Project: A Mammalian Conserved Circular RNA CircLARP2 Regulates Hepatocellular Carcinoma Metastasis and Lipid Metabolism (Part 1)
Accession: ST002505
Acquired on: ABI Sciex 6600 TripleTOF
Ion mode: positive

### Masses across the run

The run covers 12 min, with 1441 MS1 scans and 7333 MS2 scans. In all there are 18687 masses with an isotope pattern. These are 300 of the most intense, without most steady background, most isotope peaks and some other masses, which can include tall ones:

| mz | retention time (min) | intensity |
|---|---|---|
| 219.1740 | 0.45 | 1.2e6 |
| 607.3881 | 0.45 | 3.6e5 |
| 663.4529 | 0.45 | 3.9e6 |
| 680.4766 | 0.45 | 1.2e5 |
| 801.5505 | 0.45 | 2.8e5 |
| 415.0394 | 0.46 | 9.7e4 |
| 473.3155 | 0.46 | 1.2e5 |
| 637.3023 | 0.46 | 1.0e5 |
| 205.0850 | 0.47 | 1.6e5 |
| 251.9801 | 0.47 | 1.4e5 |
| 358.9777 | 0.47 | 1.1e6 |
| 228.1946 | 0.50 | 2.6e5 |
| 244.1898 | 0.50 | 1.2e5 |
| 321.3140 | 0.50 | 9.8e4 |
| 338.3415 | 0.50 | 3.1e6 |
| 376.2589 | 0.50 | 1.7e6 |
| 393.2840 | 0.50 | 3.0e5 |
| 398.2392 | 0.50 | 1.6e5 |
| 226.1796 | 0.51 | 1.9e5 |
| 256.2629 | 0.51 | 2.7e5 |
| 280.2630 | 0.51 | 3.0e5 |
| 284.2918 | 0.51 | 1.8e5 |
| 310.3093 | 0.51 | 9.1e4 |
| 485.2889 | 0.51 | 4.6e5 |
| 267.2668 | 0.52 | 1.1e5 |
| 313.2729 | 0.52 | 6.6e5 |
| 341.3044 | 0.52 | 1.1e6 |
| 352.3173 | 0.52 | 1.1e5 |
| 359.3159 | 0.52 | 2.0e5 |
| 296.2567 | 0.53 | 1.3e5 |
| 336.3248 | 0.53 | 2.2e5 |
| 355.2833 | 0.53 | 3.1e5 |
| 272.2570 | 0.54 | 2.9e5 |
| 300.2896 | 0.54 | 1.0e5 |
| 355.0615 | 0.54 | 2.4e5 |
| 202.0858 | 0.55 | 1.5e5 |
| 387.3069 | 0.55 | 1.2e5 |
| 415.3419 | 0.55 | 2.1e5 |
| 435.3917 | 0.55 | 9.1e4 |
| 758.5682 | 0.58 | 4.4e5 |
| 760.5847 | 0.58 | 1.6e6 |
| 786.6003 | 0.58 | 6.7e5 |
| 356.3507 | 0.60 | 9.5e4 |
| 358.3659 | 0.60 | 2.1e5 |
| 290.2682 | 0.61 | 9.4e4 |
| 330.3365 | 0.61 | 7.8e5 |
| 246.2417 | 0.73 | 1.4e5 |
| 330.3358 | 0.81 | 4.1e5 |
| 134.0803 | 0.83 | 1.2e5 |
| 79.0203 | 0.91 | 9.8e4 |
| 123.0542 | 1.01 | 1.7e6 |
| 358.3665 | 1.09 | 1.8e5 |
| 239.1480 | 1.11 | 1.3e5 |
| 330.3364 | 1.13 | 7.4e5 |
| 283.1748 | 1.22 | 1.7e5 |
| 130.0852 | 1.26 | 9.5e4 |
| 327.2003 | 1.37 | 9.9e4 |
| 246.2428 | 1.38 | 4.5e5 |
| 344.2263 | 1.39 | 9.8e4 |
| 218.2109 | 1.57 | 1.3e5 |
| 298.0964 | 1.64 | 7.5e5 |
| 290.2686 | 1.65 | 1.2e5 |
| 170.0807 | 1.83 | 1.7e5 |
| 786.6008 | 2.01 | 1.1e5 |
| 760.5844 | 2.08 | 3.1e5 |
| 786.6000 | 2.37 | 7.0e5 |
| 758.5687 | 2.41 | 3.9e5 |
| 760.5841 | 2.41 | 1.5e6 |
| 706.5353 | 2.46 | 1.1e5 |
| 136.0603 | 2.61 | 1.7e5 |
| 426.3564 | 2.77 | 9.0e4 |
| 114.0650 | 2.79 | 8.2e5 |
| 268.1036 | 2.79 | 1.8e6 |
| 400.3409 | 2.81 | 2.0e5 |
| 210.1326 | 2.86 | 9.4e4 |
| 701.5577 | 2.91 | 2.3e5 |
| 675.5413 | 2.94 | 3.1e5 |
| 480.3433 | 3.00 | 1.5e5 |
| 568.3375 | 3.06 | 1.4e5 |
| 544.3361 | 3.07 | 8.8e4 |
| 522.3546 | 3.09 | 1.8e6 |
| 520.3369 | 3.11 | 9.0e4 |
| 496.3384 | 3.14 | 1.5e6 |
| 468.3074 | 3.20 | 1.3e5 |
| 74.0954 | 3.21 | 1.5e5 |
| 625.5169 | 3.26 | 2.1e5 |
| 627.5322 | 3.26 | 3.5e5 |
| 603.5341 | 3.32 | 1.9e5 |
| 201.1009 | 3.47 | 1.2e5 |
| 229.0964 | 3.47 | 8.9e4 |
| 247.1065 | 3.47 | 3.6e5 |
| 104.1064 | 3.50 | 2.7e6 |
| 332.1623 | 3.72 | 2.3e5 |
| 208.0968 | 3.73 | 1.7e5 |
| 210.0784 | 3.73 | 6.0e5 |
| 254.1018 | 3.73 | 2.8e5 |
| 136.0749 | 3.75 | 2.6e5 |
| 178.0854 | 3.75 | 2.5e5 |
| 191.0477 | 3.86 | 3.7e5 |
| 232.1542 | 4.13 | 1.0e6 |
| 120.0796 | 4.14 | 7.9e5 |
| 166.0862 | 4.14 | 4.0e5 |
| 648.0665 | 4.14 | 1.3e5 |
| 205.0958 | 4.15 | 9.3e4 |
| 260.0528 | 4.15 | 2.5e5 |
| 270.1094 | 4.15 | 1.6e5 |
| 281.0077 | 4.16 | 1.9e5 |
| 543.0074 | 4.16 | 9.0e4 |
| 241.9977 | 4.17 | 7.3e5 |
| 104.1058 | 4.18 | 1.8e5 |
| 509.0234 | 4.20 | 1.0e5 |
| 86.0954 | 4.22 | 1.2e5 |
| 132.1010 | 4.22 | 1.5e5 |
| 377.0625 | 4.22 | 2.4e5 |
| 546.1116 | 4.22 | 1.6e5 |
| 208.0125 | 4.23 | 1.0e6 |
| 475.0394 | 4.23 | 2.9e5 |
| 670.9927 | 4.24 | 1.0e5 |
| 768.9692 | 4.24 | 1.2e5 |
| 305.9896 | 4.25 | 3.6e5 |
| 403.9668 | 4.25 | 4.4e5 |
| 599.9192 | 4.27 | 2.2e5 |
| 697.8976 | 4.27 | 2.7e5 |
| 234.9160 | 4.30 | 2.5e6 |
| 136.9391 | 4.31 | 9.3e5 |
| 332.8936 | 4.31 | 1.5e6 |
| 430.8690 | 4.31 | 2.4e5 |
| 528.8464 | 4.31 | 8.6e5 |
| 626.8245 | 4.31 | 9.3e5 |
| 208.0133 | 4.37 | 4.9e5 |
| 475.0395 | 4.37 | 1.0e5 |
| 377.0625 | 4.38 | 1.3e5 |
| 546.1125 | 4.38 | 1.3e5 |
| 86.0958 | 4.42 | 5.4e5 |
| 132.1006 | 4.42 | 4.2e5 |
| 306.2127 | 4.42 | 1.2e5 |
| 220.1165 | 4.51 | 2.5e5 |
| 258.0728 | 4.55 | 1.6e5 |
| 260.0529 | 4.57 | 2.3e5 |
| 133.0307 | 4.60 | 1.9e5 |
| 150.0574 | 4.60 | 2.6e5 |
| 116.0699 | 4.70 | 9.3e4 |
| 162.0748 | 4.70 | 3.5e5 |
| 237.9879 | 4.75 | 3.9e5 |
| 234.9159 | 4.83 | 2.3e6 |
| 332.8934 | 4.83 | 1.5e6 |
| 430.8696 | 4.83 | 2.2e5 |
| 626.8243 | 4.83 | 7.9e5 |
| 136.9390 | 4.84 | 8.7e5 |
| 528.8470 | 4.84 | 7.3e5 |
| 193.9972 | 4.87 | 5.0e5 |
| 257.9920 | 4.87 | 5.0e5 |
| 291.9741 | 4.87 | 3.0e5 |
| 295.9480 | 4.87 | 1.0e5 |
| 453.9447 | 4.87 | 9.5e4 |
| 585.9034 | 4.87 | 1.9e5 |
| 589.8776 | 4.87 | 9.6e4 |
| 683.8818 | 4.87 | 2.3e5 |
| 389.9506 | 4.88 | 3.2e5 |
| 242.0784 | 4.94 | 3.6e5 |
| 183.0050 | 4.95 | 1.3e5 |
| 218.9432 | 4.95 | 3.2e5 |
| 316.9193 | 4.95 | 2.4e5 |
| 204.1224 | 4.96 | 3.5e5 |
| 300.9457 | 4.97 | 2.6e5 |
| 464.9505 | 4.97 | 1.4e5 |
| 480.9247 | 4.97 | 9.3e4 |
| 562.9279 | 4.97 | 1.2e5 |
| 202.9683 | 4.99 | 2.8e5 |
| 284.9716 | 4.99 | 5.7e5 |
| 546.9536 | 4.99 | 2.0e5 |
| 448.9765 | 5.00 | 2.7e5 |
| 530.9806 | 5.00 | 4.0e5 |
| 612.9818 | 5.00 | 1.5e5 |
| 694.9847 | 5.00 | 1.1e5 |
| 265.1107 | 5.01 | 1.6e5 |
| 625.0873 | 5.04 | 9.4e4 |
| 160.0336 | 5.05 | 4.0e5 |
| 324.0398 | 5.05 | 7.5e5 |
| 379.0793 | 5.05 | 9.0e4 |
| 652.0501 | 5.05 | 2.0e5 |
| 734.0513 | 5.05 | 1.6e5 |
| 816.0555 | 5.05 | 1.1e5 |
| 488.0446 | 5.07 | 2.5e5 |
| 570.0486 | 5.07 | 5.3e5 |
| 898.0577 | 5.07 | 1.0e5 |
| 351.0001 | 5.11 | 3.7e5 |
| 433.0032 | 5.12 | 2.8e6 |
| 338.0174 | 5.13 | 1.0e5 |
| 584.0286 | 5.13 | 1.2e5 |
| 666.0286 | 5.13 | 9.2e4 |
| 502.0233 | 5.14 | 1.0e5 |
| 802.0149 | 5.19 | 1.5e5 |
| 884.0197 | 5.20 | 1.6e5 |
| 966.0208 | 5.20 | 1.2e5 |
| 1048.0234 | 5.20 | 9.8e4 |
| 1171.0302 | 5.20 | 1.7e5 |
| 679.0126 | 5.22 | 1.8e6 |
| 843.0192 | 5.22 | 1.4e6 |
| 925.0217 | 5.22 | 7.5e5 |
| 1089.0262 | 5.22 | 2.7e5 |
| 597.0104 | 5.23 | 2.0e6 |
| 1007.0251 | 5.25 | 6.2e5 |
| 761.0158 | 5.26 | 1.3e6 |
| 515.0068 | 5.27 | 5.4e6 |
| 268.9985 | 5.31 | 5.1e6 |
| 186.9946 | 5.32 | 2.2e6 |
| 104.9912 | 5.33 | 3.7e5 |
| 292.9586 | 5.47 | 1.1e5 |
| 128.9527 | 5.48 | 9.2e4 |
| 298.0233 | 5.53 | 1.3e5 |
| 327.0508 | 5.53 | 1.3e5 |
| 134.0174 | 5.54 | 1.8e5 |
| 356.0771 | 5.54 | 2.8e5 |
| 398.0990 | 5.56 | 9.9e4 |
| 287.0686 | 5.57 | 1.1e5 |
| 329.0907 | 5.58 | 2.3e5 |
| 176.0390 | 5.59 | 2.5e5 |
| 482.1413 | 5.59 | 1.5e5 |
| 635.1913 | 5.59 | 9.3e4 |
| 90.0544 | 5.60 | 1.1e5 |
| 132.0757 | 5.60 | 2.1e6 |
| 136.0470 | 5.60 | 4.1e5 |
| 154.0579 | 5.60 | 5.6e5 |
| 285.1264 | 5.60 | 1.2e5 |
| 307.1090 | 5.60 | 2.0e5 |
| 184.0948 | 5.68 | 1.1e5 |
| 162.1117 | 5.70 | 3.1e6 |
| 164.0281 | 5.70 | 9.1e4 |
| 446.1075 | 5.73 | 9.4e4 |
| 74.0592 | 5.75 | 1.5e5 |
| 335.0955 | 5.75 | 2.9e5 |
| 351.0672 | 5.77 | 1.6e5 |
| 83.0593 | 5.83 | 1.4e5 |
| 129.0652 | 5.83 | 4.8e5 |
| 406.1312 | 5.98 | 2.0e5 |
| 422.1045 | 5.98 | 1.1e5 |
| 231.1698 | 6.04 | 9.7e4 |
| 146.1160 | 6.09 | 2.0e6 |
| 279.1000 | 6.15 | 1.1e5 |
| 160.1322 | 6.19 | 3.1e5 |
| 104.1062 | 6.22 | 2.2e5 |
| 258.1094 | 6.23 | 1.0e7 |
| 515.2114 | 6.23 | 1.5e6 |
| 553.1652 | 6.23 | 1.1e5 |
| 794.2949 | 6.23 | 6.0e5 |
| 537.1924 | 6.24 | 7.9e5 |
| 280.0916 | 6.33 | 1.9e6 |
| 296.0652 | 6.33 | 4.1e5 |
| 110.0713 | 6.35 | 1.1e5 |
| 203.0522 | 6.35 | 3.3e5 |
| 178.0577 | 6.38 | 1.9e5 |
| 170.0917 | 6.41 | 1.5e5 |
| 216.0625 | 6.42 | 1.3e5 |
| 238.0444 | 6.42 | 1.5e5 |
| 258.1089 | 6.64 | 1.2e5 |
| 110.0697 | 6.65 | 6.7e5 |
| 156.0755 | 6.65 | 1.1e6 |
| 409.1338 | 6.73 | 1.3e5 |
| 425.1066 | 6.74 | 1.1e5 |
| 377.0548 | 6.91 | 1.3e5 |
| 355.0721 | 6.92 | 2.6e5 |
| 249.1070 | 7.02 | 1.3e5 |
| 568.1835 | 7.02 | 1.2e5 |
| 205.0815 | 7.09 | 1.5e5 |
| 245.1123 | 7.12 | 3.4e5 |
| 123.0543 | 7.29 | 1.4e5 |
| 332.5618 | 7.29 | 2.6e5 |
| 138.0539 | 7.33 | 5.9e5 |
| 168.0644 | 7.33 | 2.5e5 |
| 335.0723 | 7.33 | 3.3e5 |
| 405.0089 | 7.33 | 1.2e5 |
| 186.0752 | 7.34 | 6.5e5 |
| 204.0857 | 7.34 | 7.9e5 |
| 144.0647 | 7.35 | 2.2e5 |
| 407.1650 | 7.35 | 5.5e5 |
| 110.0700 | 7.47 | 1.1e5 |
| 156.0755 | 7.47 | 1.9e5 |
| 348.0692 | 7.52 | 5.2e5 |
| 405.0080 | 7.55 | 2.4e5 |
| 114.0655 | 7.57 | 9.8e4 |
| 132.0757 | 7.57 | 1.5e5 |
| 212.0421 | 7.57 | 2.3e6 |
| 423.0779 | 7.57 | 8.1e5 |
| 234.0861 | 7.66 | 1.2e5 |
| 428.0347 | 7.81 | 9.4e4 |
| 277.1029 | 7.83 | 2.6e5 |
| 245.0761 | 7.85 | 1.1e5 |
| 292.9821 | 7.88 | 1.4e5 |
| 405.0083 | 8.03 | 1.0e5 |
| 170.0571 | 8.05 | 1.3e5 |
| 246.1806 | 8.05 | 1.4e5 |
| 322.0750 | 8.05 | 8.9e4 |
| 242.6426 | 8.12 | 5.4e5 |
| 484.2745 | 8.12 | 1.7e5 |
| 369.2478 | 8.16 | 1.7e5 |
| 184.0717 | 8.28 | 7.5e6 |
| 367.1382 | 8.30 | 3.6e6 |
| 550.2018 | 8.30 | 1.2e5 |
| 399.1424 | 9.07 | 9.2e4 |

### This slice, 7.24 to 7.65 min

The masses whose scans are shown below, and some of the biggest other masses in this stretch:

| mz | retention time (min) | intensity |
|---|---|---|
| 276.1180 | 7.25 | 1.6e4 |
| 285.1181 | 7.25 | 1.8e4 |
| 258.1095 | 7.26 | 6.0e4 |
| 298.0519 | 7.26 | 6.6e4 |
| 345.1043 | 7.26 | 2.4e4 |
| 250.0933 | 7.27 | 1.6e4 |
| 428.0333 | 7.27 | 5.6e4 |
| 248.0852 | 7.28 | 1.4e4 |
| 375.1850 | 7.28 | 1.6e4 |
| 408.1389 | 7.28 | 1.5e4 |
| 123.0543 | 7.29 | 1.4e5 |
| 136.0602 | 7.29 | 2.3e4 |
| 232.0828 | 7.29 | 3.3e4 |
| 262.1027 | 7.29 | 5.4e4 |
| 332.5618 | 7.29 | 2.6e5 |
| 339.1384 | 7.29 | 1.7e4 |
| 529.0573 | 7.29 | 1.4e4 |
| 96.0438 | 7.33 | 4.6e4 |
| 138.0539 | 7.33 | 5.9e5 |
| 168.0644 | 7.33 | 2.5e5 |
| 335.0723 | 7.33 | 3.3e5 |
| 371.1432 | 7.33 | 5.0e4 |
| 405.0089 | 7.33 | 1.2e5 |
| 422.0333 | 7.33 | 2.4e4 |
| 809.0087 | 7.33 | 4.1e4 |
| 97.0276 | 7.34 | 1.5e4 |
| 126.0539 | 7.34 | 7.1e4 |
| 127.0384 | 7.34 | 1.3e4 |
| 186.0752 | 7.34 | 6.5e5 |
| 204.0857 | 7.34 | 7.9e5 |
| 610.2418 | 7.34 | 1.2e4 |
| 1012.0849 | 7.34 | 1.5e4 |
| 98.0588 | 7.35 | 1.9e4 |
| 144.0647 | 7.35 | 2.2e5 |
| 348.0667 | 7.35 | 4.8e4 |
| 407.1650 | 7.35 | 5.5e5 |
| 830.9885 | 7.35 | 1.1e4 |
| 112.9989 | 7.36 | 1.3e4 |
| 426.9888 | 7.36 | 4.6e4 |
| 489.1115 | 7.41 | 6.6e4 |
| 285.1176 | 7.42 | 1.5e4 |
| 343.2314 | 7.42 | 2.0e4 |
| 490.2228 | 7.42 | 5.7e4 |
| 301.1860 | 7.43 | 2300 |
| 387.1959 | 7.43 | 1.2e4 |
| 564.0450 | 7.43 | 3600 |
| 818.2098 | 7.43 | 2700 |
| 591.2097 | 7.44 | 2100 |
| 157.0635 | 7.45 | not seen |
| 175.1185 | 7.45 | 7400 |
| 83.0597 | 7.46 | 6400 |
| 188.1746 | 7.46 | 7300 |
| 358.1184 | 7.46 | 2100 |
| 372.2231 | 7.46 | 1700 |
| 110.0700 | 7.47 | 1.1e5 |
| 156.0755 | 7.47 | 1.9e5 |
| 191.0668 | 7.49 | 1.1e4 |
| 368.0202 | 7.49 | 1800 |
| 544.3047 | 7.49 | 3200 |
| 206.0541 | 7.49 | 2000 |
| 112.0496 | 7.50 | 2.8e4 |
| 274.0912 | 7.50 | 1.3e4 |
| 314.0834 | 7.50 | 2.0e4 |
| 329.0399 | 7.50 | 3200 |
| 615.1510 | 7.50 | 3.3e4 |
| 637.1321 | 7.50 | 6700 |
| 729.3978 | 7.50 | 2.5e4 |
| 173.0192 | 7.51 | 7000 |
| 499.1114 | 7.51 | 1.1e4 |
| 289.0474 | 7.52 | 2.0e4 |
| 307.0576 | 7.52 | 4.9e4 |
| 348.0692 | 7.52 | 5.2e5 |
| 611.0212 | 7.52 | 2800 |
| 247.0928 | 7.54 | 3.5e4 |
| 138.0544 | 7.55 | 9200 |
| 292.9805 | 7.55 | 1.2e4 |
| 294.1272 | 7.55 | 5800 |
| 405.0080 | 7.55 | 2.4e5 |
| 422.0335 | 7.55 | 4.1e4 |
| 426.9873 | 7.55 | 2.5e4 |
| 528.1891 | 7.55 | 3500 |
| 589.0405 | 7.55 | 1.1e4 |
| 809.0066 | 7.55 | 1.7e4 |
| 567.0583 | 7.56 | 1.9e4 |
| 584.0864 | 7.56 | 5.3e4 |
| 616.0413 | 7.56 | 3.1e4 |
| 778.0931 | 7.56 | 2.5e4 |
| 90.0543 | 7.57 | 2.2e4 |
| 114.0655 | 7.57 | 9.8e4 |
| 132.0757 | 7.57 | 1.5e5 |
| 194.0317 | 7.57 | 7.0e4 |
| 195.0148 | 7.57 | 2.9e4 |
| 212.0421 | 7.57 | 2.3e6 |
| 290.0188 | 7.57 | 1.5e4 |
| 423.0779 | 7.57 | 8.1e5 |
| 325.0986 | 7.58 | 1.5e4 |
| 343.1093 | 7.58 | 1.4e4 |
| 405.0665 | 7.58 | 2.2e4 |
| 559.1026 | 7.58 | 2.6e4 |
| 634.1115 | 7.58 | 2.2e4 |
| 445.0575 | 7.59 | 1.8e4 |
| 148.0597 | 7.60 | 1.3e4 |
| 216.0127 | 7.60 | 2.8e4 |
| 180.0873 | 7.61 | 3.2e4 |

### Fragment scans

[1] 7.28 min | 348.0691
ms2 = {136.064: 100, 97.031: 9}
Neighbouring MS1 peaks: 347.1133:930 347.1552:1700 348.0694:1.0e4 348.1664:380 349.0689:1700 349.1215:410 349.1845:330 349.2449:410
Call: Tentatively adenosine 5'-monophosphate, Nc1ncnc2c1ncn2C1OC(COP(=O)(O)O)C(O)C1O (C10H14N5O7P, [M+H]+). (p = 0.68). Likely class: Purine nucleotides.
Ranked candidates for C10H14N5O7P [M+H]+:
adenosine 5'-monophosphate, Nc1ncnc2c1ncn2C1OC(COP(=O)(O)O)C(O)C1O 0.68
2'-Adenylic acid, Nc1ncnc2c1ncn2C1OC(CO)C(O)C1OP(=O)(O)O 0.04
3'-AMP, Nc1ncnc2c1ncn2C1OC(CO)C(OP(=O)(O)O)C1O 0.03
not listed 0.25

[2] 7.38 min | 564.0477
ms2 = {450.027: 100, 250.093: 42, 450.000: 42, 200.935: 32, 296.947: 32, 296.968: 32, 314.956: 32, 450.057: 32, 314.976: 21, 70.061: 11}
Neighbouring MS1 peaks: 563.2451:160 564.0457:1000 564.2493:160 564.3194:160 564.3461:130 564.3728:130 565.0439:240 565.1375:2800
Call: Best ion formula, uncertain: C15H21N5NaO13P2+. (p = 0.68) Likely class: Purine nucleotides. This scan alone may not settle the call.

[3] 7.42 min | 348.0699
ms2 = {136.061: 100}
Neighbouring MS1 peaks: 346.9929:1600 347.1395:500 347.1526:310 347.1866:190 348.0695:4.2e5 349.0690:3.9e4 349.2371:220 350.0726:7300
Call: [M+H]+ of C10H14N5O7P; a weak lead is adenosine 5'-monophosphate, Nc1ncnc2c1ncn2C1OC(COP(=O)(O)O)C(O)C1O or something close to it. (p = 0.61).
Ranked candidates for C10H14N5O7P [M+H]+:
adenosine 5'-monophosphate, Nc1ncnc2c1ncn2C1OC(COP(=O)(O)O)C(O)C1O 0.48
not listed 0.52

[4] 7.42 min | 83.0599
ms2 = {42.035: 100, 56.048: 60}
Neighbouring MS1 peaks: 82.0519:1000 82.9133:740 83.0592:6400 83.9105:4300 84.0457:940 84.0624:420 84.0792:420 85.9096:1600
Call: The ion is C4H7N2+. (p = 0.99).
Assigned peaks:
42.035: C2H4N+ (C2H3N lost)

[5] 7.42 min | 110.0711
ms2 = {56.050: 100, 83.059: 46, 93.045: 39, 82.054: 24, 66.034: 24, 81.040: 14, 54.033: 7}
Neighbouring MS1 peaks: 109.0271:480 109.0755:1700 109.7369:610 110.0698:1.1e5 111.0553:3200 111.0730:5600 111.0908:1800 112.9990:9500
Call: The ion is C5H8N3+. May be an in-source fragment. (p = 1.00).
Assigned peaks:
54.033: C3H4N+ (C2H4N2 lost)
56.050: C3H6N+ (C2H2N2 lost)
66.034: C4H4N+ (CH4N2 lost)
83.059: C4H7N2+ (HCN lost)
93.045: C5H5N2+ (NH3 lost)

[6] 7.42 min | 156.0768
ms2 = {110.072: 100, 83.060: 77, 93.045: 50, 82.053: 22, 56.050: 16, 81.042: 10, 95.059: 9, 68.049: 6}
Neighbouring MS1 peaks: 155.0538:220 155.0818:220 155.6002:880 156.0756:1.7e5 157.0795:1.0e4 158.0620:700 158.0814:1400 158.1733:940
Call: histidine, C6H9N3O2, [M+H]+, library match (level 2). SMILES NC(Cc1cnc[nH]1)C(=O)O. Compound class: Organic acids and derivatives > Carboxylic acids and derivatives.
Assigned peaks:
56.050: C3H6N+ (C3H4N2O2 lost)
68.049: C4H6N+ (C2H4N2O2 lost)
83.060: C4H7N2+ (C2H3NO2 lost)
93.045: C5H5N2+ (CH5NO2 lost)
95.059: C5H7N2+ (CH3NO2 lost)
110.072: C5H8N3+ histidine immonium

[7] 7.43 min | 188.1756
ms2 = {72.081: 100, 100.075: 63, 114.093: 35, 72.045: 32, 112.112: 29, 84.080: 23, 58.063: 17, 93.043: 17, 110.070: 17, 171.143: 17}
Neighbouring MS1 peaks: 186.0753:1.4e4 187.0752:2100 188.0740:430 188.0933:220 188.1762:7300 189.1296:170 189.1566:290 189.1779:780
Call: Likely N1-Acetylspermidine, CC(=O)NCCCNCCCCN (C9H21N3O, [M+H]+). (p = 0.83). Likely class: Carboximidic acids and derivatives. This scan alone may not settle the call.
Assigned peaks:
72.045: C3H6NO+ (C6H16N2 lost)
72.081: C4H10N+ (C5H12N2O lost)
84.080: C5H10N+ (C4H12N2O lost)
100.075: C5H10NO+ (C4H12N2 lost)
112.112: C7H14N+ (C2H8N2O lost)
114.093: C6H12NO+ (C3H10N2 lost)
Ranked candidates for C9H21N3O [M+H]+:
N1-Acetylspermidine, CC(=O)NCCCNCCCCN 0.83
not listed 0.17

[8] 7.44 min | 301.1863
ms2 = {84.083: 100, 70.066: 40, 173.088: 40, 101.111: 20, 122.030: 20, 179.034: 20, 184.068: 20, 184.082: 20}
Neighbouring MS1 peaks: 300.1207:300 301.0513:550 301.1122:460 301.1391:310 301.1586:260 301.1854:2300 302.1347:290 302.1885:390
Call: The ion is C13H25N4O4+. This scan alone may not settle the call. Some main peaks are unassigned, so the spectrum may be mixed.

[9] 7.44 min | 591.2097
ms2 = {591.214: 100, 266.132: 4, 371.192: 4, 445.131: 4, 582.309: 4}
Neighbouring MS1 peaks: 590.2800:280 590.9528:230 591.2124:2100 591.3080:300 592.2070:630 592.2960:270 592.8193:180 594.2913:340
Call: Ion C22H32N8NaO10+, likely [2M+Na]+ of C11H16N4O5; structure open. (p = 0.93). Likely class: Carboxylic acids and derivatives. Another ion of the same compound would help confirm this.
Assigned peaks:
266.132: C8H17N7NaO2+
591.214: precursor

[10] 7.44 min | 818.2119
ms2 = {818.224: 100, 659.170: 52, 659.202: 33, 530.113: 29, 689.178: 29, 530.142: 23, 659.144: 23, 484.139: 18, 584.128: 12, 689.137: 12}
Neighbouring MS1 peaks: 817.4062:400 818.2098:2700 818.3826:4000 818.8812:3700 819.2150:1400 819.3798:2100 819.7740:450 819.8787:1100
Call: No confident match or formula. The spectrum may be mixed.

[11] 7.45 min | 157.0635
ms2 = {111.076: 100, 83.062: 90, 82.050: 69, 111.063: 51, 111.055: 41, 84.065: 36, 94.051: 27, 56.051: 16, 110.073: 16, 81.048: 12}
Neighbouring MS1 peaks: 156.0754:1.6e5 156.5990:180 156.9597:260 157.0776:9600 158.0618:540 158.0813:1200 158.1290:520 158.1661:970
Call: Low-mass fragments fit 83.062 C4H7N2+, 56.051 C3H6N+.

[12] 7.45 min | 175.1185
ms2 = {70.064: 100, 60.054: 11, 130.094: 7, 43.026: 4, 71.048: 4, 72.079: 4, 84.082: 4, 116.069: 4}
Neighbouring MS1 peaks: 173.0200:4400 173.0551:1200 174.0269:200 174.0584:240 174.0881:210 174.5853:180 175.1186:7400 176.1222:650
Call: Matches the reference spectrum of Arginine. Formula C6H14N4O2, ion [M+H]+, structure N=C(N)NCCCC(N)C(=O)O. Belongs to Organic acids and derivatives / Carboxylic acids and derivatives.
Assigned peaks:
70.064: C4H8N+ (C2H7N3O2 lost)
72.079: C4H10N+ (C2H5N3O2 lost)

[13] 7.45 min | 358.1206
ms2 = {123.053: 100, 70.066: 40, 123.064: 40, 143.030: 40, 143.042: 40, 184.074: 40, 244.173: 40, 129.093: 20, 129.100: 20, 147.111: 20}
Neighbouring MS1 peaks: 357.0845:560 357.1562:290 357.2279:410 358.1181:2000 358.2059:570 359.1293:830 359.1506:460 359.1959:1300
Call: Low-mass fragments fit 70.066 C4H8N+. Often a marker: 70.066 (proline immonium); isomers are possible. Formula candidates: C12H21N3NaO8+ 0.37.

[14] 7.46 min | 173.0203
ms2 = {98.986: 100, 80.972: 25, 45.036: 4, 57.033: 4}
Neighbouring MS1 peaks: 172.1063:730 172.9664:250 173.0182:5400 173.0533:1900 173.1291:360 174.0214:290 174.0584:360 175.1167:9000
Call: The ion is C3H10O6P+. This scan alone may not settle the call.

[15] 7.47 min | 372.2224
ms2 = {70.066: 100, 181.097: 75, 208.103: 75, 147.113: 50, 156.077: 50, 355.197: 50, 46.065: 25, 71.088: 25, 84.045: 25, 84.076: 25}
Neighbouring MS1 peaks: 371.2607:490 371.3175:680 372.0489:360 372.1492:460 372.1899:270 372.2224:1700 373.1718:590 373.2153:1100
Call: Best ion formula, uncertain: C16H30N5O5+. (p = 0.81) The spectrum may be mixed.
Assigned peaks:
46.065: C2H8N+
70.066: C4H8N+
84.045: C4H6NO+
147.113: C6H15N2O2+
156.077: C6H10N3O2+
181.097: C9H13N2O2+ (C7H17N3O3 lost)
208.103: C5H14N5O4+ (C11H16O lost)
355.197: C16H27N4O5+ (NH3 lost)
Ranked candidates:
PyroGlu-Pro-Lys, NCCCCC(NC(=O)C1CCCN1C(=O)C1CCC(=O)N1)C(=O)O as [M+NH4]+ 0.10
prolylglutaminyllysine, NCCCCC(NC(=O)C(CCC(N)=O)NC(=O)C1CCCN1)C(=O)O as [M+H]+ 0.09
not listed 0.81

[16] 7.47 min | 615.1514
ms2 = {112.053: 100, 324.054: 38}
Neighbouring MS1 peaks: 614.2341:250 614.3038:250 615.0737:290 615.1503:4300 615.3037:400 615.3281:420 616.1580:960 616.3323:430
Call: Tentatively CMP-N-acetyl-beta-neuraminate, CC(=O)NC1C(O)CC(OP(=O)(O)OCC2OC(n3ccc(N)nc3=O)C(O)C2O)(C(=O)O)OC1C(O)C(O)CO (C20H31N4O16P, [M+H]+). (p = 0.66).
Ranked candidates for C20H31N4O16P [M+H]+:
CMP-N-acetyl-beta-neuraminate, CC(=O)NC1C(O)CC(OP(=O)(O)OCC2OC(n3ccc(N)nc3=O)C(O)C2O)(C(=O)O)OC1C(O)C(O)CO 0.66
not listed 0.34

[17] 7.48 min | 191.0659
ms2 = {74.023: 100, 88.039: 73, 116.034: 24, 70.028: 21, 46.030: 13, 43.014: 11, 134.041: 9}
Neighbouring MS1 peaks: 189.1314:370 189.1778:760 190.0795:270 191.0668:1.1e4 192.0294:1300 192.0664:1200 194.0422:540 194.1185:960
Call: Ion C6H11N2O5+, likely [M+H]+ of C6H10N2O5; structure open. (p = 0.97). Likely class: Carboxylic acids and derivatives.
Assigned peaks:
46.030: CH4NO+ (C5H7NO4 lost)
70.028: C3H4NO+ (C3H7NO4 lost)
74.023: C2H4NO2+ (C4H7NO3 lost)
88.039: C3H6NO2+ (C3H5NO3 lost)
116.034: C4H6NO3+ (C2H5NO2 lost)
Ranked candidates for C6H10N2O5 [M+H]+:
Glycyl-dl-aspartic acid, NCC(=O)NC(CC(=O)O)C(=O)O 0.23
2-amino-4-(2-aminoacetyl)oxy-4-oxobutanoic acid, NCC(=O)OC(=O)CC(N)C(=O)O 0.10
not listed 0.67

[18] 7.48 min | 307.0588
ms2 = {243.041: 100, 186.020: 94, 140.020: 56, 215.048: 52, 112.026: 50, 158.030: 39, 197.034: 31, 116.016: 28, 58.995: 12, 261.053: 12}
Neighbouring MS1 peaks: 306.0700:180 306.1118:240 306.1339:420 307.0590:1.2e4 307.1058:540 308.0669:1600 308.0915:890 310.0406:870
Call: Ion C10H15N2O7S+, likely [M+H]+ of C10H14N2O7S; structure open. This scan alone may not settle the call. (p = 0.91).
Assigned peaks:
58.995: C2H3S+
116.016: C4H6NOS+ (C6H9NO6 lost)
140.020: C2H6NO6+ (C8H9NOS lost)
158.030: C2H8NO7+ (C8H7NS lost)
215.048: C8H11N2O3S+ (C2H4O4 lost)
243.041: C9H11N2O4S+ (CH2O2 + H2O lost)
261.053: C9H13N2O5S+ (CH2O2 lost)

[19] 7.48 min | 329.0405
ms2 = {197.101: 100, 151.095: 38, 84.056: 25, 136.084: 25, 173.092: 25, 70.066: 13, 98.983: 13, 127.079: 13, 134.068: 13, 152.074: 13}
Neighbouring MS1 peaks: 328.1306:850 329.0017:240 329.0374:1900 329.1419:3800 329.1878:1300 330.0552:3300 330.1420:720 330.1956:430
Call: The ion is C10H14N2NaO7S+. Another ion of the same compound would help confirm this. The spectrum may be mixed.

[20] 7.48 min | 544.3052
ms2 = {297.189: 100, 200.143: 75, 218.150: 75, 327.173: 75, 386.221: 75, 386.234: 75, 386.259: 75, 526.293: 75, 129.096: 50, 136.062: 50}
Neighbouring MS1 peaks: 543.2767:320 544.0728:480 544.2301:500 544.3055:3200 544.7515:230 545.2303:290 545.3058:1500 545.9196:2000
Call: Mass differences fit H2O to 526.293.

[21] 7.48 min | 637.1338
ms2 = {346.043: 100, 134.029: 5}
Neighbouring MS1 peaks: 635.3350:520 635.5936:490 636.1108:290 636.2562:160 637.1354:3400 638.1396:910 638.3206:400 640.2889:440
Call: Elutes with scan 16, and the two masses fit one molecule, C20H31N4O16P, as [M+H]+ there and [M+Na]+ here. Likely CMP-N-acetyl-beta-neuraminate, CC(=O)NC1C(O)CC(OP(=O)(O)OCC2OC(n3ccc(N)nc3=O)C(O)C2O)(C(=O)O)OC1C(O)C(O)CO (C20H31N4O16P, [M+Na]+). (p = 0.78).
Ranked candidates for C20H31N4O16P [M+Na]+:
CMP-N-acetyl-beta-neuraminate, CC(=O)NC1C(O)CC(OP(=O)(O)OCC2OC(n3ccc(N)nc3=O)C(O)C2O)(C(=O)O)OC1C(O)C(O)CO 0.78
not listed 0.22

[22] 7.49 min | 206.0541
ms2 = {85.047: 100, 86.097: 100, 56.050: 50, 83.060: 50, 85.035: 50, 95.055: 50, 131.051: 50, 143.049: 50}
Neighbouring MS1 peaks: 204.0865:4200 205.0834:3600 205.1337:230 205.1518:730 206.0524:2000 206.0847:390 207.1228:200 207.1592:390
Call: The ion is C5H14NNaO4P+. Another ion of the same compound would help confirm this.

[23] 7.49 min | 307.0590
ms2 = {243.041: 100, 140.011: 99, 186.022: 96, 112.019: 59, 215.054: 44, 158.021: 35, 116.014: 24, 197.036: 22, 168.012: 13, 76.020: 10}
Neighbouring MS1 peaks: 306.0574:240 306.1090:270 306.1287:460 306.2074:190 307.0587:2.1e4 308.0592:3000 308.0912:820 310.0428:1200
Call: Ion C10H15N2O7S+, likely [M+H]+ of C10H14N2O7S; structure open. (p = 0.96). Likely class: Carboxylic acids and derivatives.
Assigned peaks:
168.012: C7H6NO2S+ (C3H9NO5 lost)
186.022: C7H8NO3S+ (C3H7NO4 lost)
215.054: C9H11O6+ (CH4N2OS lost)

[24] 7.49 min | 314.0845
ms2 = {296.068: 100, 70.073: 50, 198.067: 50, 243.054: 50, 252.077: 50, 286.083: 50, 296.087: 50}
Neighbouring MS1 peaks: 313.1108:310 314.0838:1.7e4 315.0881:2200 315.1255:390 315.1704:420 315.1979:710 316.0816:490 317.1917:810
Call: The ion is C11H17NNaO8+. Another ion of the same compound would help confirm this. Some main peaks are unassigned, so the spectrum may be mixed.

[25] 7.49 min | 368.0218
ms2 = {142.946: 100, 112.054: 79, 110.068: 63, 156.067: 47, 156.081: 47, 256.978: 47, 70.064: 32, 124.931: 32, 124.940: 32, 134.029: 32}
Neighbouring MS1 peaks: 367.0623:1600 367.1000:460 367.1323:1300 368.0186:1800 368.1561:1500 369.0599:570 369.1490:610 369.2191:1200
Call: Low-mass fragments fit 156.081 C11H10N+, 70.064 C4H8N+. Often a marker: 70.064 (proline immonium); isomers are possible. The spectrum may be mixed.

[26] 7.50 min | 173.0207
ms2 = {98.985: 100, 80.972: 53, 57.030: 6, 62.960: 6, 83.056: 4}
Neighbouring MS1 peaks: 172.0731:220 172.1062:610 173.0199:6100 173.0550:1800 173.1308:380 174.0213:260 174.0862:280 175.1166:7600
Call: Ion C3H10O6P+, likely [M+H]+ of C3H9O6P; structure open. (p = 0.98).
Assigned peaks:
98.985: H4O4P+ (C3H6O2 lost)
Ranked candidates for C3H9O6P [M+H]+:
Glycerol 3-phosphate, O=P(O)(O)OCC(O)CO 0.25
Glycerol 2-phosphate, O=P(O)(O)OC(CO)CO 0.09
not listed 0.66

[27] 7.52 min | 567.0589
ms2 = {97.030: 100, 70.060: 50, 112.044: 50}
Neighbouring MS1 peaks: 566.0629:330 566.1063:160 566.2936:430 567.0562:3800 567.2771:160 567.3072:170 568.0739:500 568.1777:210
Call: [M+H]+ of C15H24N2O17P2; a weak lead is Uridine diphosphate glucose, O=c1nc(O)ccn1C1OC(COP(=O)(O)OP(=O)(O)OC2OC(CO)C(O)C(O)C2O)C(O)C1O or something close to it. (p = 0.53). Likely class: Pyrimidine nucleotides. This scan alone may not settle the call.
Assigned peaks:
97.030: C5H5O2+

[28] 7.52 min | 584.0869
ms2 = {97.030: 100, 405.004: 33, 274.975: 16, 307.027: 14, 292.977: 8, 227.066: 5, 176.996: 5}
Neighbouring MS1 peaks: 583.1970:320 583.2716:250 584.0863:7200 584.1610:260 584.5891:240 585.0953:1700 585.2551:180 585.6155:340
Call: C15H24N2O17P2, seen as [M+NH4]+. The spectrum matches Uridine diphosphate glucose, O=c1ccn(C2OC(COP(=O)(O)OP(=O)(O)OC3OC(CO)C(O)C(O)C3O)C(O)C2O)c(=O)[nH]1 (MSI level 2). Isomers are not excluded. Compound class: Nucleosides, nucleotides, and analogues > Pyrimidine nucleotides.
Assigned peaks:
97.030: C5H5O2+
176.996: C5H6O5P+

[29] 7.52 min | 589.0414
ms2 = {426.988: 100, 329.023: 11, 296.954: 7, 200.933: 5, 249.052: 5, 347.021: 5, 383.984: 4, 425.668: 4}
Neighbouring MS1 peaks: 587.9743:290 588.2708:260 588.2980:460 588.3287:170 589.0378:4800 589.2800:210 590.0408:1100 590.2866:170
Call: Appears at about the same time as scan 28, and together they fit one molecule, C15H24N2O17P2, as [M+NH4]+ there and [M+Na]+ here. The ion is then C15H24N2NaO17P2+.

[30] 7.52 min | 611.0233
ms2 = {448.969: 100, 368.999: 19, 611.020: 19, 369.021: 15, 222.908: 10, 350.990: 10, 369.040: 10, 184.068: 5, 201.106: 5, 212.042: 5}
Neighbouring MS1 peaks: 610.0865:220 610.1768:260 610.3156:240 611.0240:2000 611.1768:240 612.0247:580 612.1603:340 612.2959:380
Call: Reads as inorganic or metal-containing ion. (p = 0.80)

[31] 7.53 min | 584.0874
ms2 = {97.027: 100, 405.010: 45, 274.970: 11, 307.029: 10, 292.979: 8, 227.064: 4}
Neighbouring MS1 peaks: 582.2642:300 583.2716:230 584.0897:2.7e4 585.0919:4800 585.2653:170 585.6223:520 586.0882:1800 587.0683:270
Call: Uridine diphosphate glucose, C15H24N2O17P2, [M+NH4]+, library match (level 2). SMILES O=c1ccn(C2OC(COP(=O)(O)OP(=O)(O)OC3OC(CO)C(O)C(O)C3O)C(O)C2O)c(=O)[nH]1 Regioisomers cannot be ruled out by MS2.
Assigned peaks:
227.064: C9H11N2O5+

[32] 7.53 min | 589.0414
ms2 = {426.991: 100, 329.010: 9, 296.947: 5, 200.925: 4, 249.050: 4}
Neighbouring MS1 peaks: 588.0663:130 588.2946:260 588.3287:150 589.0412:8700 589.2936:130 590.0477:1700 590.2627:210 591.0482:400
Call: Comes out with scan 28, and the two masses fit one molecule, C15H24N2O17P2, as [M+NH4]+ there and [M+Na]+ here. Level 2: Uridine diphosphate glucose | C15H24N2O17P2 | [M+Na]+ | O=c1ccn(C2OC(COP(=O)(O)OP(=O)(O)OC3OC(CO)C(O)C(O)C3O)C(O)C2O)c(=O)[nH]1 Stereochemistry is not determined. Class: Pyrimidine nucleotides.
Assigned peaks:
426.991: C9H14N2NaO12P2+ (C6H10O5 lost)

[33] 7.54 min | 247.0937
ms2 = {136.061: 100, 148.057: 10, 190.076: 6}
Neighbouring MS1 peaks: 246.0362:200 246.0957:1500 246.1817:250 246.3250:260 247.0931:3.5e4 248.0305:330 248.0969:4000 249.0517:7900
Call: The ion is C10H11N6O2+. This scan alone may not settle the call. (p = 0.93).
Assigned peaks:
136.061: C5H6N5+ (C5H5NO2 lost)
Ranked candidates for C10H10N6O2 [M+H]+:
Nc1ncnc2c1ncn2C1CCC(=O)NC1=O (in silico) 0.08
O=C1CCC(C(=O)Nc2ncnc3nc[nH]c23)N1 (in silico) 0.04
not listed 0.88

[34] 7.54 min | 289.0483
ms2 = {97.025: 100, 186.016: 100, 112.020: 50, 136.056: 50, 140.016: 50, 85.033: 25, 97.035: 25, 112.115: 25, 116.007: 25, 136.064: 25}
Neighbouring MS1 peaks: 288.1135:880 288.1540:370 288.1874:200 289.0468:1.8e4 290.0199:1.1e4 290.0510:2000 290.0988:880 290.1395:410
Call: Best ion formula, uncertain: C10H13N2O6S+. This scan alone may not settle the call.

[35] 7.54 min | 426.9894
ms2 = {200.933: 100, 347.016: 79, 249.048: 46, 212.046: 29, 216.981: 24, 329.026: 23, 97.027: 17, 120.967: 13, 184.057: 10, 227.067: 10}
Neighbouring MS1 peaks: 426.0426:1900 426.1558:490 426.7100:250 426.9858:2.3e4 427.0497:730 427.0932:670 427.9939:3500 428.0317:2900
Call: [M+Na]+ of C9H14N2O12P2. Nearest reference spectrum Uridine 5'-diphosphate, C(OP(=O)(O)OP(=O)(O)O)C1OC(n2ccc(=O)[nH]c2=O)C(O)C1O; the fit is partial, so an isomer is as likely.
Assigned peaks:
120.967: C2H2O4P+
184.057: C6H11NNaO4+
200.933: C2H3O7P2+
227.067: C9H11N2O5+ (H3NaO7P2 lost)

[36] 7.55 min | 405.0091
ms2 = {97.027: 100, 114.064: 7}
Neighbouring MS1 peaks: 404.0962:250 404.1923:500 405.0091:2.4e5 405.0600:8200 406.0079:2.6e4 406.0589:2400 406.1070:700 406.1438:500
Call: Elutes with scan 35, and the two masses fit one molecule, C9H14N2O12P2, as [M+Na]+ there and [M+H]+ here. Uridine 5'-diphosphate, O=c1ccn(C2OC(COP(=O)(O)OP(=O)(O)O)C(O)C2O)c(=O)[nH]1 or a close isomer (C9H14N2O12P2, [M+H]+). (p = 0.96).
Assigned peaks:
97.027: C5H5O2+

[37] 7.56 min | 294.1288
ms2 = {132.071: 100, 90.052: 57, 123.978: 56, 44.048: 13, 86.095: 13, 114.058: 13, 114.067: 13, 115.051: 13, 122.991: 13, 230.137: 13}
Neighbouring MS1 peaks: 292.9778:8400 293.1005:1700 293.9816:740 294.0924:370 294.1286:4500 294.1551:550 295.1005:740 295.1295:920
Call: Mass differences fit C6H12O6 to 114.067. Low-mass fragments fit 44.048 C2H6N+.

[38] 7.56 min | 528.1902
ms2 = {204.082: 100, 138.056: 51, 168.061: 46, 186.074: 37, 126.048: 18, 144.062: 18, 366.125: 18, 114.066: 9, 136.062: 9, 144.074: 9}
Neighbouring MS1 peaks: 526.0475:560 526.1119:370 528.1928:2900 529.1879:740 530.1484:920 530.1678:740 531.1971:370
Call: The ion is C20H34NO15+. (p = 0.99). Likely class: Organooxygen compounds.
Assigned peaks:
138.056: C7H8NO2+
204.082: C15H10N+
366.125: C10H24NO13+ (C10H10O2 lost)

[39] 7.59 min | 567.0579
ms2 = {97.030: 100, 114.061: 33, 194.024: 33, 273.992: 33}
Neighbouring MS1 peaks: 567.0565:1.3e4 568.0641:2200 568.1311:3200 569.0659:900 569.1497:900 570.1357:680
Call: [M+H]+ of C15H24N2O17P2; a weak lead is Uridine diphosphate glucose, O=c1nc(O)ccn1C1OC(COP(=O)(O)OP(=O)(O)OC2OC(CO)C(O)C(O)C2O)C(O)C1O or something close to it. (p = 0.53). Likely class: Pyrimidine nucleotides. This scan alone may not settle the call.
Assigned peaks:
97.030: C5H5O2+

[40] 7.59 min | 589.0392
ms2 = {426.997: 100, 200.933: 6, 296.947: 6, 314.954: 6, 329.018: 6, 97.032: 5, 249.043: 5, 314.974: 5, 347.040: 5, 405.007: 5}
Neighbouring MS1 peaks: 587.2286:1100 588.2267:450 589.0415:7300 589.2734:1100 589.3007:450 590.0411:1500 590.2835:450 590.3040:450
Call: Comes out with scan 28, and together they fit one molecule, C15H24N2O17P2, as [M+NH4]+ there and [M+Na]+ here. So this ion is probably C15H24N2NaO17P2+.

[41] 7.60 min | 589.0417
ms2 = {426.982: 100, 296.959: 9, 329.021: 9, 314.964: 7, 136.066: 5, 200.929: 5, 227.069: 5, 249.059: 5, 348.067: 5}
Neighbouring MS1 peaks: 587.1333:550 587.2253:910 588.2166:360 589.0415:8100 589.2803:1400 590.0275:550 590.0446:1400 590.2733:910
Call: Appears at about the same time as scan 28, and together they fit one molecule, C15H24N2O17P2, as [M+NH4]+ there and [M+Na]+ here. So this ion is probably C15H24N2NaO17P2+.

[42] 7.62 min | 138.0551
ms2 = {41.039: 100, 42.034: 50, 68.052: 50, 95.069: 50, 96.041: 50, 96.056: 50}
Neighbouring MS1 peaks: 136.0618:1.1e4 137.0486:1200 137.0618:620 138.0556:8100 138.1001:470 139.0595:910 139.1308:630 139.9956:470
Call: The ion is C7H8NO2+. This scan alone may not settle the call. (p = 0.98).
Assigned peaks:
41.039: C3H5+ (C4H3NO2 lost)
42.034: C2H4N+ (C5H4O2 lost)

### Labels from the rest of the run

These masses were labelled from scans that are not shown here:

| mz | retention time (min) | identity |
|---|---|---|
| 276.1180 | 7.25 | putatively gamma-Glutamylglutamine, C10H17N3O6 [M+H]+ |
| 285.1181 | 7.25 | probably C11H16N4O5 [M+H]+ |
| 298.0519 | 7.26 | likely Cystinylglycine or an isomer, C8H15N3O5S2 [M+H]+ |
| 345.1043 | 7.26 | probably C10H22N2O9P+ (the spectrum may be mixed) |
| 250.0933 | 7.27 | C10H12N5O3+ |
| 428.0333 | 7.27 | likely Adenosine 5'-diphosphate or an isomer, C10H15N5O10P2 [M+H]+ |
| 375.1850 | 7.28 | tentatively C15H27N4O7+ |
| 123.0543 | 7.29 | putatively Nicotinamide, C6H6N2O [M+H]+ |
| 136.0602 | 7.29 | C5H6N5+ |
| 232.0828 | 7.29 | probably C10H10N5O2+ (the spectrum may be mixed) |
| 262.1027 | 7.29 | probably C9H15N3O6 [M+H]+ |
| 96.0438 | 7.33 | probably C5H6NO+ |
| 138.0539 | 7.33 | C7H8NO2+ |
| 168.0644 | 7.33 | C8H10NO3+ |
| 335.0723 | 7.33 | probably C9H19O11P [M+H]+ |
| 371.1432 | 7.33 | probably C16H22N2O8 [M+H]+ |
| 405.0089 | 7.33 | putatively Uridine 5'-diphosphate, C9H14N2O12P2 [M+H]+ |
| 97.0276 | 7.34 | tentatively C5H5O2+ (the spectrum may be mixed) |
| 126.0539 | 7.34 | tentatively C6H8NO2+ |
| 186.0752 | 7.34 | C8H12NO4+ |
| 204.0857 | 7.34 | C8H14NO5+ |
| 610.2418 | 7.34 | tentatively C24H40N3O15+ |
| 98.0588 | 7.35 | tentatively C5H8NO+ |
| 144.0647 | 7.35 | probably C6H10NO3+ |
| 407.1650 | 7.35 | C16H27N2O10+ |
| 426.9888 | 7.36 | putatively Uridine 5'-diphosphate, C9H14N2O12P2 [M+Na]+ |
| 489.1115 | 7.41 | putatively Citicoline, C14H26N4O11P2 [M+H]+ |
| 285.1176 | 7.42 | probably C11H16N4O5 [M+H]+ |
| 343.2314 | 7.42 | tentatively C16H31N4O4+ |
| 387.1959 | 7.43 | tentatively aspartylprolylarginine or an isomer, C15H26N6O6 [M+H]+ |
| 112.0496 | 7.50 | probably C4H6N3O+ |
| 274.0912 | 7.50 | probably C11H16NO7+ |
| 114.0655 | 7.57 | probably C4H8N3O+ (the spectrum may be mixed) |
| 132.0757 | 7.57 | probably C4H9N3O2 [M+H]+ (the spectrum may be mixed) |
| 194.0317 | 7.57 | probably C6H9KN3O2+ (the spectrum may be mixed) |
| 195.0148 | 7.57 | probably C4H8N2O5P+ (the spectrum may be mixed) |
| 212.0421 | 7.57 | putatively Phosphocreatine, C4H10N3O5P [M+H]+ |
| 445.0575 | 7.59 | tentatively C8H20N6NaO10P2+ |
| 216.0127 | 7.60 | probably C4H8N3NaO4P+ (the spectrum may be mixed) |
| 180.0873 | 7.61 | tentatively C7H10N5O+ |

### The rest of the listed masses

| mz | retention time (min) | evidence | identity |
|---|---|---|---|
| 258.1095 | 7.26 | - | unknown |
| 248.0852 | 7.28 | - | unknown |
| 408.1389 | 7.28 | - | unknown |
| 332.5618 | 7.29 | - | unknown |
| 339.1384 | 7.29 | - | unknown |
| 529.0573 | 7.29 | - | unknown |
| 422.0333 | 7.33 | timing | probably [M+NH4]+ of the molecule that gives 405.0089 (putatively Uridine 5'-diphosphate) |
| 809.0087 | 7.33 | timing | probably [2M+H]+ of the molecule that gives 405.0089 (putatively Uridine 5'-diphosphate) |
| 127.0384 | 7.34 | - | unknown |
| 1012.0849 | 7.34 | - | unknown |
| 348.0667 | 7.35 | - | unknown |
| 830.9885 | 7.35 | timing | probably [2M+Na]+ of the molecule that gives 405.0089 (putatively Uridine 5'-diphosphate) |
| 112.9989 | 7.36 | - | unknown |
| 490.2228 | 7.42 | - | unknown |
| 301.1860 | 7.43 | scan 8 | probably C13H25N4O4+ (the spectrum may be mixed) |
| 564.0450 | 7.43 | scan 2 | tentatively C15H21N5NaO13P2+ |
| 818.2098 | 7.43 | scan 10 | unknown |
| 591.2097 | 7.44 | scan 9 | probably C11H16N4O5 [2M+Na]+ |
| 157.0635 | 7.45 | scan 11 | unknown |
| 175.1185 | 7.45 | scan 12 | putatively Arginine, C6H14N4O2 [M+H]+ |
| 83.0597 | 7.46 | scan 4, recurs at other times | C4H7N2+ (perhaps background, or a peak's tail) |
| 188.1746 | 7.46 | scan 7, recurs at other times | likely N1-Acetylspermidine, C9H21N3O [M+H]+ (perhaps background, or a peak's tail) |
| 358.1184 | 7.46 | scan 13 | unknown |
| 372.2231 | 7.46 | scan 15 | tentatively C16H30N5O5+ (the spectrum may be mixed) |
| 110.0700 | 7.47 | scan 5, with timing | C5H8N3+, probably an in-source fragment of the molecule that gives 156.0755 (putatively histidine) |
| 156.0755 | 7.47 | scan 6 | putatively histidine, C6H9N3O2 [M+H]+ |
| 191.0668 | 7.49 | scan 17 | probably C6H10N2O5 [M+H]+ |
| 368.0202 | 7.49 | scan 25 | unknown |
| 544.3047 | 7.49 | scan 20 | unknown |
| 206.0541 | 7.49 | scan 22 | probably C5H14NNaO4P+ |
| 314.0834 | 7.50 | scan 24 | probably C11H17NNaO8+ (the spectrum may be mixed) |
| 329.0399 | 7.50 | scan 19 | probably C10H14N2NaO7S+ (the spectrum may be mixed) |
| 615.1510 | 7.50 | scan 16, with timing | probably [M+H]+ of the molecule that gives 637.1321 (likely CMP-N-acetyl-beta-neuraminate) |
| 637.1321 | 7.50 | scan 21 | likely CMP-N-acetyl-beta-neuraminate, C20H31N4O16P [M+Na]+ |
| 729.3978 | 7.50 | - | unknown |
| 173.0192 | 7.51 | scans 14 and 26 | probably C3H9O6P [M+H]+ |
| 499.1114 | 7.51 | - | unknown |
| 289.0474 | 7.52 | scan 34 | tentatively C10H13N2O6S+ |
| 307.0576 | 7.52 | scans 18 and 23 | probably C10H14N2O7S [M+H]+ |
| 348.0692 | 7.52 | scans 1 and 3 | tentatively adenosine 5'-monophosphate, C10H14N5O7P [M+H]+ |
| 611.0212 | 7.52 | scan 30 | probably an inorganic or metal-containing ion |
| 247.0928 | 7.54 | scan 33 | probably C10H11N6O2+ |
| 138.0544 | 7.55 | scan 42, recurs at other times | probably C7H8NO2+ (perhaps background, or a peak's tail) |
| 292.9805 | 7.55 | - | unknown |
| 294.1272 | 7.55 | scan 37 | unknown |
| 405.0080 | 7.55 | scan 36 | Uridine 5'-diphosphate or an isomer, C9H14N2O12P2 [M+H]+ |
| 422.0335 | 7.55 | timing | probably [M+NH4]+ of the molecule that gives 405.0080 (Uridine 5'-diphosphate or an isomer) |
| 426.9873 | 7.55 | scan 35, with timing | probably [M+Na]+ of the molecule that gives 405.0080 (Uridine 5'-diphosphate or an isomer) |
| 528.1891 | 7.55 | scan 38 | C20H34NO15+ |
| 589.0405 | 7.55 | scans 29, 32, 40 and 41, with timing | probably [M+Na]+ of the molecule that gives 584.0864 (putatively Uridine diphosphate glucose or an isomer) |
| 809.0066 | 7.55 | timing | probably [2M+H]+ of the molecule that gives 405.0080 (Uridine 5'-diphosphate or an isomer) |
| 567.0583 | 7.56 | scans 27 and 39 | tentatively Uridine diphosphate glucose or an isomer, C15H24N2O17P2 [M+H]+ |
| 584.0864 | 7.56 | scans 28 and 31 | putatively Uridine diphosphate glucose or an isomer, C15H24N2O17P2 [M+NH4]+ |
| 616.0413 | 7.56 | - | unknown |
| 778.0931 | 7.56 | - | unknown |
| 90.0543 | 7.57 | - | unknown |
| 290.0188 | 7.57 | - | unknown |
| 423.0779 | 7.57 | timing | probably [2M+H]+ of the molecule that gives 212.0421 (putatively Phosphocreatine) |
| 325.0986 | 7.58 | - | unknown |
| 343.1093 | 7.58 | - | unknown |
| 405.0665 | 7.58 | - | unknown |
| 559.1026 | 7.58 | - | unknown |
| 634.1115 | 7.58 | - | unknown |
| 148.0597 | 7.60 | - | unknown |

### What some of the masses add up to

- At 7.33 min, 4 masses probably come from one molecule, putatively Uridine 5'-diphosphate (C9H14N2O12P2): 405.0089 [M+H]+, 422.0333 [M+NH4]+, 809.0087 [2M+H]+ and 830.9885 [2M+Na]+.
- At 7.47 min, 2 masses probably come from one molecule, putatively histidine (C6H9N3O2): 156.0755 [M+H]+ and 110.0700 fragment.
- At 7.50 min, 2 masses probably come from one molecule, likely CMP-N-acetyl-beta-neuraminate (C20H31N4O16P): 637.1321 [M+Na]+ and 615.1510 [M+H]+.
- At 7.55 min, 4 masses probably come from one molecule, Uridine 5'-diphosphate or an isomer (C9H14N2O12P2): 405.0080 [M+H]+, 426.9873 [M+Na]+, 422.0335 [M+NH4]+ and 809.0066 [2M+H]+.
- At 7.56 min, 2 masses probably come from one molecule, putatively Uridine diphosphate glucose or an isomer (C15H24N2O17P2): 584.0864 [M+NH4]+ and 589.0405 [M+Na]+.
- At 7.57 min, 2 masses probably come from one molecule, putatively Phosphocreatine (C4H10N3O5P): 212.0421 [M+H]+ and 423.0779 [2M+H]+.